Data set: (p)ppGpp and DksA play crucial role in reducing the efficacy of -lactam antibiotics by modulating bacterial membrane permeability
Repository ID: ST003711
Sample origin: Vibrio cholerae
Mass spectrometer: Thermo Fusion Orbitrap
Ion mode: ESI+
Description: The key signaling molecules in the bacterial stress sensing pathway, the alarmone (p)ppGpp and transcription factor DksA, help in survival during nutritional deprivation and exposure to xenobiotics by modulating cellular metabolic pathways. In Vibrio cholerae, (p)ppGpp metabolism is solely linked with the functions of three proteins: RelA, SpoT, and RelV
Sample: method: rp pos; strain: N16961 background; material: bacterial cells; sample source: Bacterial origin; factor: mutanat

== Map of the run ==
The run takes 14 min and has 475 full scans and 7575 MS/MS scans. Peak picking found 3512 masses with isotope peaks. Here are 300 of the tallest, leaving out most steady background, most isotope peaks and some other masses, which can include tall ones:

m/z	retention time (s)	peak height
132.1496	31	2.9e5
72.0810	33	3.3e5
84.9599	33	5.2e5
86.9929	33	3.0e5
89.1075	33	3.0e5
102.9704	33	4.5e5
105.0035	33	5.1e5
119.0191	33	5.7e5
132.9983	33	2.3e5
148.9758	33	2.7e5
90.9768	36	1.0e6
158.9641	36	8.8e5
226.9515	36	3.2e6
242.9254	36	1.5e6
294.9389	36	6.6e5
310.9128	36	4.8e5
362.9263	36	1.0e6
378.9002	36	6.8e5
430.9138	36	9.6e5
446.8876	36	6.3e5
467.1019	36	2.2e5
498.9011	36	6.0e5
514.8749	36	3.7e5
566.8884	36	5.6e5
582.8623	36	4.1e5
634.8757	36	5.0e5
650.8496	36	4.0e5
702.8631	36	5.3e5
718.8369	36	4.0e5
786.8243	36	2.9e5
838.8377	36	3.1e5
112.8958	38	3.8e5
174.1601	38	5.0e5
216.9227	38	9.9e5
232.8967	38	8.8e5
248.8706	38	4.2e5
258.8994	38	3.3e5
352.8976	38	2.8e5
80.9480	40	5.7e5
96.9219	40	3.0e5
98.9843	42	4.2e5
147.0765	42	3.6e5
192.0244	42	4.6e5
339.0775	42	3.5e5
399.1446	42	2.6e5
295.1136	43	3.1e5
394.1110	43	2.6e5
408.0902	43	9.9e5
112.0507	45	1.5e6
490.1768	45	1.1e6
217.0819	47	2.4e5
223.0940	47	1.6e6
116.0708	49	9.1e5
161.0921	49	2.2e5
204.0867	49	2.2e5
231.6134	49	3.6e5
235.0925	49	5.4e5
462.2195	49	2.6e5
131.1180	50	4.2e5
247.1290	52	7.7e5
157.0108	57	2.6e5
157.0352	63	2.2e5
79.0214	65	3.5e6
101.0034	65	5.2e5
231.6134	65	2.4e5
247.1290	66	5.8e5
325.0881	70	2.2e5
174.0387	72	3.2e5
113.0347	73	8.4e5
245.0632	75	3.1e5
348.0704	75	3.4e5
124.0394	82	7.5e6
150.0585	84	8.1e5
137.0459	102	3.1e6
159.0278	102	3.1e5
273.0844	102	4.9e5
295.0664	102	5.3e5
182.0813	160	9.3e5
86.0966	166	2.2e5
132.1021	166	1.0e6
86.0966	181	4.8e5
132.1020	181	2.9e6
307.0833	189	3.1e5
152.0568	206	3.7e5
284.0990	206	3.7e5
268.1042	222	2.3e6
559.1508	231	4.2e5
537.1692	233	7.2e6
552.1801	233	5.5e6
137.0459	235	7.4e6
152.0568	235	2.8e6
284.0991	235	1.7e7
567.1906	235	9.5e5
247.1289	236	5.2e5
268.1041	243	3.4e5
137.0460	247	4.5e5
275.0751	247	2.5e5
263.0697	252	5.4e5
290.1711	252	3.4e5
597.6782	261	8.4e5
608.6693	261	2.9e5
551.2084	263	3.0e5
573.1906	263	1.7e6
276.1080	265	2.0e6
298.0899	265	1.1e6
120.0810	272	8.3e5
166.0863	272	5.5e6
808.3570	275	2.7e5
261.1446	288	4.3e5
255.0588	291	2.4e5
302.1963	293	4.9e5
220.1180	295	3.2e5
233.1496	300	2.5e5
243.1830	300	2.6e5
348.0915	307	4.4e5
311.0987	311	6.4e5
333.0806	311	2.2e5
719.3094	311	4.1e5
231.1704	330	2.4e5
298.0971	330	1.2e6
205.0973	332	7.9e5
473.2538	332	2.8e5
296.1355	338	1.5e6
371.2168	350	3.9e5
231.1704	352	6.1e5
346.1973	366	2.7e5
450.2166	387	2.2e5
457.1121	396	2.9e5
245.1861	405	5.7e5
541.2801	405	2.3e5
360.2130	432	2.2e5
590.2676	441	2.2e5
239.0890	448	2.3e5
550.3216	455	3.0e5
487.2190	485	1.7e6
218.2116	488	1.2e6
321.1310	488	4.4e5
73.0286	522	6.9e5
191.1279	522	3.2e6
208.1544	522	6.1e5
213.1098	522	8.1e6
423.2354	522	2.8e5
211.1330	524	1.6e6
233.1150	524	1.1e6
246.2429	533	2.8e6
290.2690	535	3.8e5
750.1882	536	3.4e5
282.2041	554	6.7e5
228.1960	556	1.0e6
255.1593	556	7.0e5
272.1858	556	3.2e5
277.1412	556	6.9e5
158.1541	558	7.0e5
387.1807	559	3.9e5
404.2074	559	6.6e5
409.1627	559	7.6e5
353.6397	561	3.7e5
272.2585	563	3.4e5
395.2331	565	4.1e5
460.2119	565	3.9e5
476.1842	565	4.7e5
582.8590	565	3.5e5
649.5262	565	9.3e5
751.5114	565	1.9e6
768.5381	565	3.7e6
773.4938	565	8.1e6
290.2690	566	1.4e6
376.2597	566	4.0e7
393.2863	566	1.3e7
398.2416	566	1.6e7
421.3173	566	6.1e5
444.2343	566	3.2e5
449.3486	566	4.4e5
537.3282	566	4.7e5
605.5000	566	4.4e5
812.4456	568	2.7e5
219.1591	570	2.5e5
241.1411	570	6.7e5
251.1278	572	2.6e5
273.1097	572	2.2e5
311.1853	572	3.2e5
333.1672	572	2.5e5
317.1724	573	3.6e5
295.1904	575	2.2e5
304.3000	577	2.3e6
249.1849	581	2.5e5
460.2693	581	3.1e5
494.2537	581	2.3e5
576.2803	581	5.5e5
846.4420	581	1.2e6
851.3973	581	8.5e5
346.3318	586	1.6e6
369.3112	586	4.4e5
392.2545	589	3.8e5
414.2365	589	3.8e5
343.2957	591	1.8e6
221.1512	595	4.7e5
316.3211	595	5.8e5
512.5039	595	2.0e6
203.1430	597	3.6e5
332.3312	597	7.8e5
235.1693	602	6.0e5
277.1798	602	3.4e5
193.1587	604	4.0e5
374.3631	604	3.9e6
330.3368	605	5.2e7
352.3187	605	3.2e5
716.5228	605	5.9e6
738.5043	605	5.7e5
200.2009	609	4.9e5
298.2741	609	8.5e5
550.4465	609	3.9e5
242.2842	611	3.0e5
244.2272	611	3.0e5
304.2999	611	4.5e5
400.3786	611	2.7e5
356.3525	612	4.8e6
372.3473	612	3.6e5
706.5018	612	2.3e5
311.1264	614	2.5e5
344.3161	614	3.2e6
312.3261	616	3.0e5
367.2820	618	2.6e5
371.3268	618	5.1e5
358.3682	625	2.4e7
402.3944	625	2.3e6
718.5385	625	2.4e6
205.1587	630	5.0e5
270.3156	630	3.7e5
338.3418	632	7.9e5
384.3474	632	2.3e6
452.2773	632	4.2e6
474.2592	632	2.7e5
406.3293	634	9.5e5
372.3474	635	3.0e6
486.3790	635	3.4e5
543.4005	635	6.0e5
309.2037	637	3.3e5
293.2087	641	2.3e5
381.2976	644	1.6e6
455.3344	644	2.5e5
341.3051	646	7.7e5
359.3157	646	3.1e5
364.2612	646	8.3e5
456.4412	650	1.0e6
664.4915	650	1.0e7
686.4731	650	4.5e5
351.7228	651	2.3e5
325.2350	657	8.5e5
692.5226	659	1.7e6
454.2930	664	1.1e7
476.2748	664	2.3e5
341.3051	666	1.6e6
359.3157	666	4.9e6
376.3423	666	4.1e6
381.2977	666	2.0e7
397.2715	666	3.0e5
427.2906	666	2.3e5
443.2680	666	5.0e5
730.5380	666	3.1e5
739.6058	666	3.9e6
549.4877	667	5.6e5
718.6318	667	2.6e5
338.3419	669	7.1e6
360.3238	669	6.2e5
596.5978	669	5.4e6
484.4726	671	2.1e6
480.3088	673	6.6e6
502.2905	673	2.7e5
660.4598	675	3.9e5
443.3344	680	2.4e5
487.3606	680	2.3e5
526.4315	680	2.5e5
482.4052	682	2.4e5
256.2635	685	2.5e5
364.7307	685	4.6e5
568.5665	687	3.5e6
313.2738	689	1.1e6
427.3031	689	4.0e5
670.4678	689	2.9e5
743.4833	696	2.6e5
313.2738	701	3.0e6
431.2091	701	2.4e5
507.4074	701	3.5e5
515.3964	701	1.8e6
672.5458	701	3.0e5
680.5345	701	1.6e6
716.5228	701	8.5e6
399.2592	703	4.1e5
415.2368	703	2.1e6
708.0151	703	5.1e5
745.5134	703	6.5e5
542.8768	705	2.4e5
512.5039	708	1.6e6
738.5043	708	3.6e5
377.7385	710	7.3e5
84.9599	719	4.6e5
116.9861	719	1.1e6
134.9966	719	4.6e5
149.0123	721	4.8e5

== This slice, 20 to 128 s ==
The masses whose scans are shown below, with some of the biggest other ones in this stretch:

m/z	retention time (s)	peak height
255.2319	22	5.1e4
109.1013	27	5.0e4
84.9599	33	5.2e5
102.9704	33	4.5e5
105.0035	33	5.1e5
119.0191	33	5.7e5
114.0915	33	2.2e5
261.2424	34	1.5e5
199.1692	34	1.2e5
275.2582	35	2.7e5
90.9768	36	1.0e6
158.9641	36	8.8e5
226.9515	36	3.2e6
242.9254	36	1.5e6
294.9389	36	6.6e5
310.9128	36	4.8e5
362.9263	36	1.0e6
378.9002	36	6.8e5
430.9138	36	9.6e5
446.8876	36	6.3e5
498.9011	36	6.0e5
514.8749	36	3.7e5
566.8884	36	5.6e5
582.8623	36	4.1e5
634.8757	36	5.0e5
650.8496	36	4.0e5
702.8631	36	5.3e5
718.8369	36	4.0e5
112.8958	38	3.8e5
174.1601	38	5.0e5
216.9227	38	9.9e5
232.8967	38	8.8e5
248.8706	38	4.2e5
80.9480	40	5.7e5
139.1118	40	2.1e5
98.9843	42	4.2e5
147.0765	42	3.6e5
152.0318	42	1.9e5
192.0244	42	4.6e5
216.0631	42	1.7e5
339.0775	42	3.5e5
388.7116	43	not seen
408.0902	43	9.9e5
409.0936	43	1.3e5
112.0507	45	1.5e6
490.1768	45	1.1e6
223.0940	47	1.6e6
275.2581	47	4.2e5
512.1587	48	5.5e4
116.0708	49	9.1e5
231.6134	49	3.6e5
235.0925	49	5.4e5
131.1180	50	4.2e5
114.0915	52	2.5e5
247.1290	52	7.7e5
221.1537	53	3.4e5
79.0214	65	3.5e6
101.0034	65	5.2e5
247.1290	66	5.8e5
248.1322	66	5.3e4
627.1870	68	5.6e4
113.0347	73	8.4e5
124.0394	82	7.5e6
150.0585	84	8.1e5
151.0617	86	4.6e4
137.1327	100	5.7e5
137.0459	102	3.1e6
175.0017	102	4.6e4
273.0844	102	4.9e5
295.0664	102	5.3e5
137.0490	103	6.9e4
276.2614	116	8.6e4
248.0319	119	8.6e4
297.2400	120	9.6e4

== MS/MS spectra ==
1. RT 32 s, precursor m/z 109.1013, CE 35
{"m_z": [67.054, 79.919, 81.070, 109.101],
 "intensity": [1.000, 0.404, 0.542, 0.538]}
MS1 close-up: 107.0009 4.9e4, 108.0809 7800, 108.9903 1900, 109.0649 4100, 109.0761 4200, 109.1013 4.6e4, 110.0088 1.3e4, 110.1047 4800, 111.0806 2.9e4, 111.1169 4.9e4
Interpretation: The ion is C8H13+. Possibly formed in the source.
Peak formulas, by exact mass:
- 67.054: C5H7+
- 81.070: C6H9+
- 109.101: C8H13+ (precursor)

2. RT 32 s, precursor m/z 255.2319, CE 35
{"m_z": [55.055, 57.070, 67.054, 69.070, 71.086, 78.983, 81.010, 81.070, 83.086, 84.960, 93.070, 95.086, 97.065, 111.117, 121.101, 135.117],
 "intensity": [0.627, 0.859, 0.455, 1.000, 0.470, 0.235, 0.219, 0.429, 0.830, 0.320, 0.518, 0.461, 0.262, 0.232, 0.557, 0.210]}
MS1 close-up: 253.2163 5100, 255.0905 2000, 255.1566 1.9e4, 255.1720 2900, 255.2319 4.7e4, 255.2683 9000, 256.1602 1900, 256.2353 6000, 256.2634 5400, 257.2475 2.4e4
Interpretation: The ion is C16H31O2+. Likely class: Fatty Acyls.
Peak formulas, by exact mass:
- 55.055: C4H7+
- 57.070: C4H9+
- 67.054: C5H7+
- 69.070: C5H9+
- 71.086: C5H11+
- 81.070: C6H9+
- 83.086: C6H11+
- 93.070: C7H9+
- 95.086: C7H11+
- 97.065: C6H9O+
- 111.117: C8H15+
- 121.101: C9H13+
- 135.117: C10H15+

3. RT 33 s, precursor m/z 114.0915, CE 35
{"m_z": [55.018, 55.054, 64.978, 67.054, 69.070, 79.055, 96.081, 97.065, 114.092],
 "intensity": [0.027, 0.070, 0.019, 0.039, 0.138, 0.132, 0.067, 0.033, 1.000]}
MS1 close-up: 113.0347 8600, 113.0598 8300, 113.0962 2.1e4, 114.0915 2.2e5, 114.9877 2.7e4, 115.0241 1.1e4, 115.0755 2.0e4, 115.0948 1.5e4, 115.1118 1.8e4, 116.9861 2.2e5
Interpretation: The ion is C6H12NO+.
Peak formulas, by exact mass:
- 55.018: C3H3O+
- 55.054: C4H7+
- 67.054: C5H7+
- 69.070: C5H9+
- 79.055: C6H7+
- 96.081: C6H10N+
- 97.065: C6H9O+
- 114.092: C6H12NO+ (precursor)

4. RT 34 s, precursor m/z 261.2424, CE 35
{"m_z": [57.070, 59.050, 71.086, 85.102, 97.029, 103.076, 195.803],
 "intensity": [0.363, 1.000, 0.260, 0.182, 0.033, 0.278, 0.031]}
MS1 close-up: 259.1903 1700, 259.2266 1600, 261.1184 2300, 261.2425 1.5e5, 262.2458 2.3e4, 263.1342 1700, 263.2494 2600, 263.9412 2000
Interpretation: Likely formula C15H32O3 ([M+H]+, ion C15H33O3+). Likely class: Organooxygen compounds.
Ranked candidates for C15H32O3 [M+H]+:
- 1-[2-(2-methoxyethoxy)ethoxy]decane, CCCCCCCCCCOCCOCCOC (45%)
- none of these (55%)
Peak formulas, by exact mass:
- 57.070: C4H9+
- 59.050: C3H7O+
- 71.086: C5H11+
- 85.102: C6H13+
- 103.076: C5H11O2+

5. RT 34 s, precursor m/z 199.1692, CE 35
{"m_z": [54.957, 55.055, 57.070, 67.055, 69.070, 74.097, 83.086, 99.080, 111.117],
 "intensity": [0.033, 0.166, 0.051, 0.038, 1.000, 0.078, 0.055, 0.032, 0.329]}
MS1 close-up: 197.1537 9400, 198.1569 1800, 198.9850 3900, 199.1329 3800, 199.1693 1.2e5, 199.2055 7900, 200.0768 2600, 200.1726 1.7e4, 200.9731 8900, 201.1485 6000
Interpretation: The ion is C12H23O2+.
Peak formulas, by exact mass:
- 55.055: C4H7+
- 57.070: C4H9+
- 69.070: C5H9+
- 83.086: C6H11+
- 111.117: C8H15+

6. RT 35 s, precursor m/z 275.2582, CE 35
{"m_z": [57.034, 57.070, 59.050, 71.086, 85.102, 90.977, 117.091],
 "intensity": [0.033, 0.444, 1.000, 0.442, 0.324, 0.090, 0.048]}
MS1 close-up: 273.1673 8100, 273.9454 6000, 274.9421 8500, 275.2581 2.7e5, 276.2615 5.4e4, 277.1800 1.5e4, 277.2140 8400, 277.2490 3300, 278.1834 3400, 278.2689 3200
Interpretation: Likely formula C16H34O3 ([M+H]+, ion C16H35O3+).
Ranked candidates for C16H34O3 [M+H]+:
- 1-(1-decoxypropan-2-yloxy)propan-2-ol, CCCCCCCCCCOCC(C)OCC(C)O (11%)
- CC(C)CCCC(C)CCOCC(C)OCC(C)O (in silico) (8%)
- none of these (81%)
Peak formulas, by exact mass:
- 57.070: C4H9+
- 59.050: C3H7O+
- 71.086: C5H11+
- 85.102: C6H13+
- 117.091: C6H13O2+

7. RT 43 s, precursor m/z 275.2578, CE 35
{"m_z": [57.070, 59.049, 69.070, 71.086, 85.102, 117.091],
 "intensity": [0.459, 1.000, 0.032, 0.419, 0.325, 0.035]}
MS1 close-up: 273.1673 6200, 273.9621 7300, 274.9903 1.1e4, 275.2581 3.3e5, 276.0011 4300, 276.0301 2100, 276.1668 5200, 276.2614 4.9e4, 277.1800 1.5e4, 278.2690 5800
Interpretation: Likely formula C16H34O3 ([M+H]+, ion C16H35O3+).
Ranked candidates for C16H34O3 [M+H]+:
- 1-(1-decoxypropan-2-yloxy)propan-2-ol, CCCCCCCCCCOCC(C)OCC(C)O (11%)
- CC(C)CCCC(C)CCOCC(C)OCC(C)O (in silico) (8%)
- none of these (81%)
Peak formulas, by exact mass:
- 57.070: C4H9+
- 59.049: C3H7O+
- 71.086: C5H11+
- 85.102: C6H13+

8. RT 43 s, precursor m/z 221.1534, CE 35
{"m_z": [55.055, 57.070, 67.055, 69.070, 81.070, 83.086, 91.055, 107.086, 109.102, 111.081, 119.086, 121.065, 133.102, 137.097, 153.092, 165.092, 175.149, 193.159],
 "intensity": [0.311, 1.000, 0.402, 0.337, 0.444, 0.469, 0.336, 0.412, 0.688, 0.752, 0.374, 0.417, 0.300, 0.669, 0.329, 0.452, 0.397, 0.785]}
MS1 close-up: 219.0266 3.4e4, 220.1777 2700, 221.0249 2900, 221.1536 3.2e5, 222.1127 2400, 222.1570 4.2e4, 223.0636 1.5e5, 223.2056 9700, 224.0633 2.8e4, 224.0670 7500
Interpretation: The ion is C14H21O2+.
Peak formulas, by exact mass:
- 55.055: C4H7+
- 57.070: C4H9+
- 67.055: C5H7+
- 69.070: C5H9+
- 81.070: C6H9+
- 83.086: C6H11+
- 91.055: C7H7+
- 107.086: C8H11+
- 109.102: C8H13+
- 111.081: C7H11O+
- 119.086: C9H11+
- 121.065: C8H9O+
- 133.102: C10H13+
- 137.097: C9H13O+
- 153.092: C9H13O2+
- 165.092: C10H13O2+
- 175.149: C13H19+
- 193.159: C13H21O+

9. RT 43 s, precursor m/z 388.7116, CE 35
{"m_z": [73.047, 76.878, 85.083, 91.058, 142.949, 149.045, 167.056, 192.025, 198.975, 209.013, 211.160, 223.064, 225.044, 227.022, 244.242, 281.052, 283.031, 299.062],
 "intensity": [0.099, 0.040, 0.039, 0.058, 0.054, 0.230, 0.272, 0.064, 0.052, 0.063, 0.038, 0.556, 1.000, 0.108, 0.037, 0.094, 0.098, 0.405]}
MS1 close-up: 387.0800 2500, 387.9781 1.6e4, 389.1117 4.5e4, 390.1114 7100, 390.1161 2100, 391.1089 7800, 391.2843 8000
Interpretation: Likely siloxane background ion.

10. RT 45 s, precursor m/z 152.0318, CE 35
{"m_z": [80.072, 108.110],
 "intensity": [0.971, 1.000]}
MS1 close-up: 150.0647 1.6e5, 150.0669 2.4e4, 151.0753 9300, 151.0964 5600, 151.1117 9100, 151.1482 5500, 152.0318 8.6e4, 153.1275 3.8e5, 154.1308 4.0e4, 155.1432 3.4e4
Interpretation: Ion formula probably C5H7NNaO3+. This ion alone may not settle the call.

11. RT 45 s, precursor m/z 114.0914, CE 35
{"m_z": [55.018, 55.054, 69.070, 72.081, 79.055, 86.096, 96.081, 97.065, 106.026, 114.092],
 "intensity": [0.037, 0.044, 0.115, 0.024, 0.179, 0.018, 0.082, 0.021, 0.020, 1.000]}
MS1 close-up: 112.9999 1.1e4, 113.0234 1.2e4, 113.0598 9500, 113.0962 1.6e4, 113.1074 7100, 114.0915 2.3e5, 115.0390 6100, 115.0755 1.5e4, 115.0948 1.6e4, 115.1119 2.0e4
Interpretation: The ion is C6H12NO+.
Peak formulas, by exact mass:
- 55.018: C3H3O+
- 55.054: C4H7+
- 69.070: C5H9+
- 72.081: C4H10N+
- 79.055: C6H7+
- 86.096: C5H12N+
- 96.081: C6H10N+
- 97.065: C6H9O+
- 114.092: C6H12NO+ (precursor)

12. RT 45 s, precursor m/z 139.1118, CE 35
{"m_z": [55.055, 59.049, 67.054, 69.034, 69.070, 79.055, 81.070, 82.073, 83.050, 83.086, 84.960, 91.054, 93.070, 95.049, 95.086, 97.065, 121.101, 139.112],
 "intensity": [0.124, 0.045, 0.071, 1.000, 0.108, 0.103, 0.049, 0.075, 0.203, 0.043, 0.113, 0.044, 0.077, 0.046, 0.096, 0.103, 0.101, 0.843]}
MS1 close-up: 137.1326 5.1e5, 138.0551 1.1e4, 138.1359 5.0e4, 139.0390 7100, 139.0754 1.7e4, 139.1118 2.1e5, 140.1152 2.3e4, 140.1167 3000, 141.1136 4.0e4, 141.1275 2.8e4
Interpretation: Formula C9H14O, ion [M+H]+. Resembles Isophorone (CC1=CC(=O)CC(C)(C)C1) but not peak for peak; possibly an isomer.
Peak formulas, by exact mass:
- 55.055: C4H7+
- 69.034: C4H5O+
- 79.055: C6H7+
- 81.070: C6H9+
- 83.050: C5H7O+
- 91.054: C7H7+
- 93.070: C7H9+
- 95.086: C7H11+
- 97.065: C6H9O+
- 121.101: C9H13+
- 139.112: C9H15O+ (precursor)

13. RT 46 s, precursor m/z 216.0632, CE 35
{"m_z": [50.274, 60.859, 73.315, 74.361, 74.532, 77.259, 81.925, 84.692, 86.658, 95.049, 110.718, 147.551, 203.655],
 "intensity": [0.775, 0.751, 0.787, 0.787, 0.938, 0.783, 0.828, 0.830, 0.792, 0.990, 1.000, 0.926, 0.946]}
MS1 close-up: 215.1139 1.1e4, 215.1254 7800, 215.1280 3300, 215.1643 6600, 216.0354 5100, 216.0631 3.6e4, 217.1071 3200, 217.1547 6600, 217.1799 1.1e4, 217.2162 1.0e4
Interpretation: Ion formula probably C5H15NO6P+. A better scan would help confirm this. Some main peaks are unassigned, so the spectrum may be mixed.

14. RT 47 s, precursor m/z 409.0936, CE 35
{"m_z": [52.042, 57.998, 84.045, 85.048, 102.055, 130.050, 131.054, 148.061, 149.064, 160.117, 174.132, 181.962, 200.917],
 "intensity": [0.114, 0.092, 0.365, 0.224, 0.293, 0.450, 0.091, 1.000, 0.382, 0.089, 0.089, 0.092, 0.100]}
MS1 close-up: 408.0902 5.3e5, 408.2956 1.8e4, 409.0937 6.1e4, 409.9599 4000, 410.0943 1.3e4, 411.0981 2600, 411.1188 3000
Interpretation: Small ions: 148.061 C5H10NO4+, 130.050 C5H8NO3+, 102.055 C4H8NO2+, 84.045 C4H6NO+. Commonly read as 84.045 (glutamate or glutamine fragment), though other structures fit.

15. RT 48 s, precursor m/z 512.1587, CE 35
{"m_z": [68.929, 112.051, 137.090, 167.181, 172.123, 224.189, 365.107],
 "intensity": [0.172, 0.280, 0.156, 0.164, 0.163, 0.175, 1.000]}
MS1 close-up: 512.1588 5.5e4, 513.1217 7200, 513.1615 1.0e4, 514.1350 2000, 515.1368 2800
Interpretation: Small ions: 167.181 C12H23+, 112.051 C4H6N3O+.

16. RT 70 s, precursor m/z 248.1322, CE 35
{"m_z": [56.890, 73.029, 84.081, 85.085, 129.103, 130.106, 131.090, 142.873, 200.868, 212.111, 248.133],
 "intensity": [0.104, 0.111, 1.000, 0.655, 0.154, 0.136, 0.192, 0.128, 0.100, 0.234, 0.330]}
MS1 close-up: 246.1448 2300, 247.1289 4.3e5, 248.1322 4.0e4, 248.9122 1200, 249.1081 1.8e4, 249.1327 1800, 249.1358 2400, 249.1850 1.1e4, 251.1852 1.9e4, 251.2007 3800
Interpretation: The ion is C10H19N2O5+. The selected precursor is its M+1 isotope peak.

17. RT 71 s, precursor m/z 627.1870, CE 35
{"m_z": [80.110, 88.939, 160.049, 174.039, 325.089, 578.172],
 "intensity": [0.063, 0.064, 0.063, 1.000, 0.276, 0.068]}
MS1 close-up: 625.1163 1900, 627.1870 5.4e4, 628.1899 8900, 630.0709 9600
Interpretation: Not annotated.

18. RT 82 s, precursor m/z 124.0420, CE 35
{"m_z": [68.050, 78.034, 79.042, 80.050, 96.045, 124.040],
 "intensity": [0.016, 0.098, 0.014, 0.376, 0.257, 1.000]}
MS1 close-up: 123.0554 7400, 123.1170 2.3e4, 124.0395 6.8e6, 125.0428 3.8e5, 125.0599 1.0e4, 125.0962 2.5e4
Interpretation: Likely formula C6H5NO2 ([M+H]+, ion C6H6NO2+).
Ranked candidates for C6H5NO2 [M+H]+:
- nicotinic acid, O=C(O)c1cccnc1 (49%)
- Isonicotinic acid, O=C(O)c1ccncc1 (8%)
- none of these (43%)
Peak formulas, by exact mass:
- 68.050: C4H6N+
- 78.034: C5H4N+
- 80.050: C5H6N+
- 96.045: C5H6NO+
- 124.040: C6H6NO2+ (precursor)

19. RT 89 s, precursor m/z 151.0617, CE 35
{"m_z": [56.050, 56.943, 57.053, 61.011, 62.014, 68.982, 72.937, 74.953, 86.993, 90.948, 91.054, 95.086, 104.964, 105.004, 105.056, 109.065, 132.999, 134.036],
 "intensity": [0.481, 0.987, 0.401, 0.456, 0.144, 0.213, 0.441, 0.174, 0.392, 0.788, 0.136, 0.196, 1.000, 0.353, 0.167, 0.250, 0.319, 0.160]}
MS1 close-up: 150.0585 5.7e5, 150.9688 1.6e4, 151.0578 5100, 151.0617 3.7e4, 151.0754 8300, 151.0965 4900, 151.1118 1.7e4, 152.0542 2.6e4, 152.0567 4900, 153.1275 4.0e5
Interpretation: The ion is C5H12NO2S+. The selected precursor is its M+1 isotope peak. The spectrum may be mixed.

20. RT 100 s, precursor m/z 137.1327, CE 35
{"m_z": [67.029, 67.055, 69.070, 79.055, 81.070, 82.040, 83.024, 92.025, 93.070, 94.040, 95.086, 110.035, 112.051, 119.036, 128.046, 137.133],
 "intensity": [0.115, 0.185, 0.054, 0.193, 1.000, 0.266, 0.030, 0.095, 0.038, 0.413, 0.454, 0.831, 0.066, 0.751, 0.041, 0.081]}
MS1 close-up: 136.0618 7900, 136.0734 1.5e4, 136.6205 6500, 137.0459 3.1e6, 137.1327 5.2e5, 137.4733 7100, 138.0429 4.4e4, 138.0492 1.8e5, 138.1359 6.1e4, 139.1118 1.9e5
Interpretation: The ion is C10H17+. The spectrum may be mixed.

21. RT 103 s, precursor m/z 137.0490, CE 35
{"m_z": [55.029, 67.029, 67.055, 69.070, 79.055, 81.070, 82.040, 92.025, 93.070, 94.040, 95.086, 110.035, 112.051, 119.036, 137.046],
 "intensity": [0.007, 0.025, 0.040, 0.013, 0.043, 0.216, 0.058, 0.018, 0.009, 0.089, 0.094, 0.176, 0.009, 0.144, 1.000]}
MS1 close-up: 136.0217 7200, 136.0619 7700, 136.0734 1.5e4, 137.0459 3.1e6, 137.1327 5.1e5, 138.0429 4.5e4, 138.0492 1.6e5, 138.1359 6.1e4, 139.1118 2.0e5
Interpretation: Small ions: 79.055 C6H7+, 67.055 C5H7+. The spectrum may be mixed.

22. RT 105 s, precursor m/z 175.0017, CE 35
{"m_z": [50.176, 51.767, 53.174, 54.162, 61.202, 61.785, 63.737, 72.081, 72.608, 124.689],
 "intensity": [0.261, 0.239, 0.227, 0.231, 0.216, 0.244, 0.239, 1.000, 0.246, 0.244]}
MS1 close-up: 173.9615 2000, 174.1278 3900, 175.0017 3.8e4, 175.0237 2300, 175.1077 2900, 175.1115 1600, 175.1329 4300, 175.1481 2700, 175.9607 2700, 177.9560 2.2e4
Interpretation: The ion is C5H4KN4O+. This ion alone may not settle the call. Some main peaks are unassigned, so the spectrum may be mixed.

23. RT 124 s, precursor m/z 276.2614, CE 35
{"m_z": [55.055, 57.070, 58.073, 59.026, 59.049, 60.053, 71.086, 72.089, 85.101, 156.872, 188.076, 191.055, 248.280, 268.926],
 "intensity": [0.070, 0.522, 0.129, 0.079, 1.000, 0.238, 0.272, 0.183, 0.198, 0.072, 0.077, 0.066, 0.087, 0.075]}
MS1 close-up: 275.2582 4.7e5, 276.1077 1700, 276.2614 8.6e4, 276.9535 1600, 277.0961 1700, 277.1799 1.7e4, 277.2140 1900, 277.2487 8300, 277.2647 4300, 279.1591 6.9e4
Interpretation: Likely formula C16H34O3 ([M+H]+, ion C16H35O3+). The selected precursor is its M+1 isotope peak.

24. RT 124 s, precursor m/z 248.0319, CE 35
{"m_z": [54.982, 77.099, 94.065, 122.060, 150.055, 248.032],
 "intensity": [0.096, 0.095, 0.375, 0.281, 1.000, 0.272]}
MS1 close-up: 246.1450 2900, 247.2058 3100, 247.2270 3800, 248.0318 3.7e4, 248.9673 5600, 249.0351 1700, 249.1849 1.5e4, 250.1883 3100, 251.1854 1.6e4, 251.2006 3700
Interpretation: [M+H]+ of C8H10NO6P; probably Pyridoxal 5'-phosphate, Cc1ncc(COP(=O)(O)O)c(C=O)c1O or a near isomer. Likely class: Pyridines and derivatives.
Ranked candidates for C8H10NO6P [M+H]+:
- Pyridoxal 5'-phosphate, Cc1ncc(COP(=O)(O)O)c(C=O)c1O (32%)
- none of these (68%)
Peak formulas, by exact mass:
- 94.065: C6H8N+
- 122.060: C7H8NO+
- 150.055: C8H8NO2+
- 248.032: C8H11NO6P+ (precursor)

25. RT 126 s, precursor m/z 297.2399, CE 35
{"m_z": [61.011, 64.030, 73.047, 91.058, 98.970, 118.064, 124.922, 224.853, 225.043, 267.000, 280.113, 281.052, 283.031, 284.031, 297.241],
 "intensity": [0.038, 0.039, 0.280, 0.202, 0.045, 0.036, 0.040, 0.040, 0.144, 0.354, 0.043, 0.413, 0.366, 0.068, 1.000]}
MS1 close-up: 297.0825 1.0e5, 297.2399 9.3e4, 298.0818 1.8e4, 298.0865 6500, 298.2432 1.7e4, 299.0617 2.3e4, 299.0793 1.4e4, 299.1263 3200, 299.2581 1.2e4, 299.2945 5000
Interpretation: The ion is C16H34NaO3+. This ion alone may not settle the call. Some main peaks are unassigned, so the spectrum may be mixed. The spectrum may be mixed.

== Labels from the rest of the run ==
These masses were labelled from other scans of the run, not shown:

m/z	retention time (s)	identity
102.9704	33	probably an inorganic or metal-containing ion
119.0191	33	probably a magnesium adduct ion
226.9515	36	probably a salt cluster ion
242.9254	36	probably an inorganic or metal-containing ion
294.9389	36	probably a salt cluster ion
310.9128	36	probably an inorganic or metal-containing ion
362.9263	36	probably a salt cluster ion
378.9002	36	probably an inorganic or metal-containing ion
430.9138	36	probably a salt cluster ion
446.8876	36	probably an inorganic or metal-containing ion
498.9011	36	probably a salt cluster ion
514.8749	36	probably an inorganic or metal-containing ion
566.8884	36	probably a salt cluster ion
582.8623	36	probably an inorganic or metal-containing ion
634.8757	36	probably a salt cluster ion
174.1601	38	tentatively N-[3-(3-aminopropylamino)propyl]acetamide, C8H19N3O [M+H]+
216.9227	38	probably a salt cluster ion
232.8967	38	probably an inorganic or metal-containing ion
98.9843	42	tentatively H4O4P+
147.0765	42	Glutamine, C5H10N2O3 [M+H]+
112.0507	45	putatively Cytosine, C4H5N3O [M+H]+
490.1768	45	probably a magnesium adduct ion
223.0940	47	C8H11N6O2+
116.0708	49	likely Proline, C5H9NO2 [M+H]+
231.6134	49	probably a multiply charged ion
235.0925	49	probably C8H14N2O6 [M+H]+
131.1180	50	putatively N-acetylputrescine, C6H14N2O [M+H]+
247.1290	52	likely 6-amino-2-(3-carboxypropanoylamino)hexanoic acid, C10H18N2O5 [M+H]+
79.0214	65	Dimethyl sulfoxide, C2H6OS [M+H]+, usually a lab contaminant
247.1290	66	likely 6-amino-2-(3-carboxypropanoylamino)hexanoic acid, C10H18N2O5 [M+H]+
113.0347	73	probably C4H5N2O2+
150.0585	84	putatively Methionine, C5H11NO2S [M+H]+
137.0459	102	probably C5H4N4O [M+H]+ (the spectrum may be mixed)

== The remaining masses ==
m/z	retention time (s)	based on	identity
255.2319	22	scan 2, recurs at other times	C16H31O2+ (perhaps background, or a peak's tail)
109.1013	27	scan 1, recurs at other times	C8H13+ (perhaps background, or a peak's tail)
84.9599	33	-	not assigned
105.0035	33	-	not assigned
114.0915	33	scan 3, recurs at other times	C6H12NO+ (perhaps background, or a peak's tail)
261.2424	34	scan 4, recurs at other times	probably C15H32O3 [M+H]+ (perhaps background, or a peak's tail)
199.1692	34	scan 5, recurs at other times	C12H23O2+ (perhaps background, or a peak's tail)
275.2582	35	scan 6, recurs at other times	probably C16H34O3 [M+H]+ (perhaps background, or a peak's tail)
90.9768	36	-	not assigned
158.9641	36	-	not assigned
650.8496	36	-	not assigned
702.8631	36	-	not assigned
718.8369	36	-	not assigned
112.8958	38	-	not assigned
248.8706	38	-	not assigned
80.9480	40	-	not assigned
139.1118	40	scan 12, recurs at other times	tentatively Isophorone or an isomer, C9H14O [M+H]+ (perhaps background, or a peak's tail)
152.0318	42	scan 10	tentatively C5H7NNaO3+
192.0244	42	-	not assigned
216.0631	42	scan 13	tentatively C5H15NO6P+ (the spectrum may be mixed)
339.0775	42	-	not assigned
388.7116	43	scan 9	probably a siloxane background ion (not in the survey scan, so doubtful)
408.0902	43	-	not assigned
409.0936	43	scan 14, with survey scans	probably an isotope peak of 408.0902
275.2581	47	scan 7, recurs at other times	probably C16H34O3 [M+H]+ (perhaps background, or a peak's tail)
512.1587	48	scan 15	not assigned
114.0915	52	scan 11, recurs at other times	C6H12NO+ (perhaps background, or a peak's tail)
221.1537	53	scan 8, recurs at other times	C14H21O2+ (perhaps background, or a peak's tail)
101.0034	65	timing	probably [M+Na]+ of the molecule that gives 79.0214 (Dimethyl sulfoxide), usually a lab contaminant
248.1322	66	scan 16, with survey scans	probably an isotope peak of 247.1290
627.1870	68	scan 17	not assigned
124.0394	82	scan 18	probably C6H5NO2 [M+H]+
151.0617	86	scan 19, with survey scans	probably an isotope peak of 150.0585
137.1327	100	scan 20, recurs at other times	probably C10H17+ (the spectrum may be mixed) (perhaps background, or a peak's tail)
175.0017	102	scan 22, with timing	probably [M+K]+ of the molecule that gives 137.0459 (C5H4N4O)
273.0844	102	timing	probably [2M+H]+ of the molecule that gives 137.0459 (C5H4N4O)
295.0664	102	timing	probably [2M+Na]+ of the molecule that gives 137.0459 (C5H4N4O)
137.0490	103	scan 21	not assigned
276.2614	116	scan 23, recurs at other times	perhaps an isotope peak of C16H35O3+ (perhaps background, or a peak's tail)
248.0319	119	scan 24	likely Pyridoxal 5'-phosphate or an isomer, C8H10NO6P [M+H]+
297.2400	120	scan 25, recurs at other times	probably C16H34NaO3+ (the spectrum may be mixed) (perhaps background, or a peak's tail)

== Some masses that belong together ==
- At 65 s, 2 masses probably come from one molecule, Dimethyl sulfoxide (C2H6OS), usually a lab contaminant: 79.0214 [M+H]+ and 101.0034 [M+Na]+.
- At 102 s, 4 masses probably come from one molecule, C5H4N4O: 137.0459 [M+H]+, 175.0017 [M+K]+, 273.0844 [2M+H]+ and 295.0664 [2M+Na]+.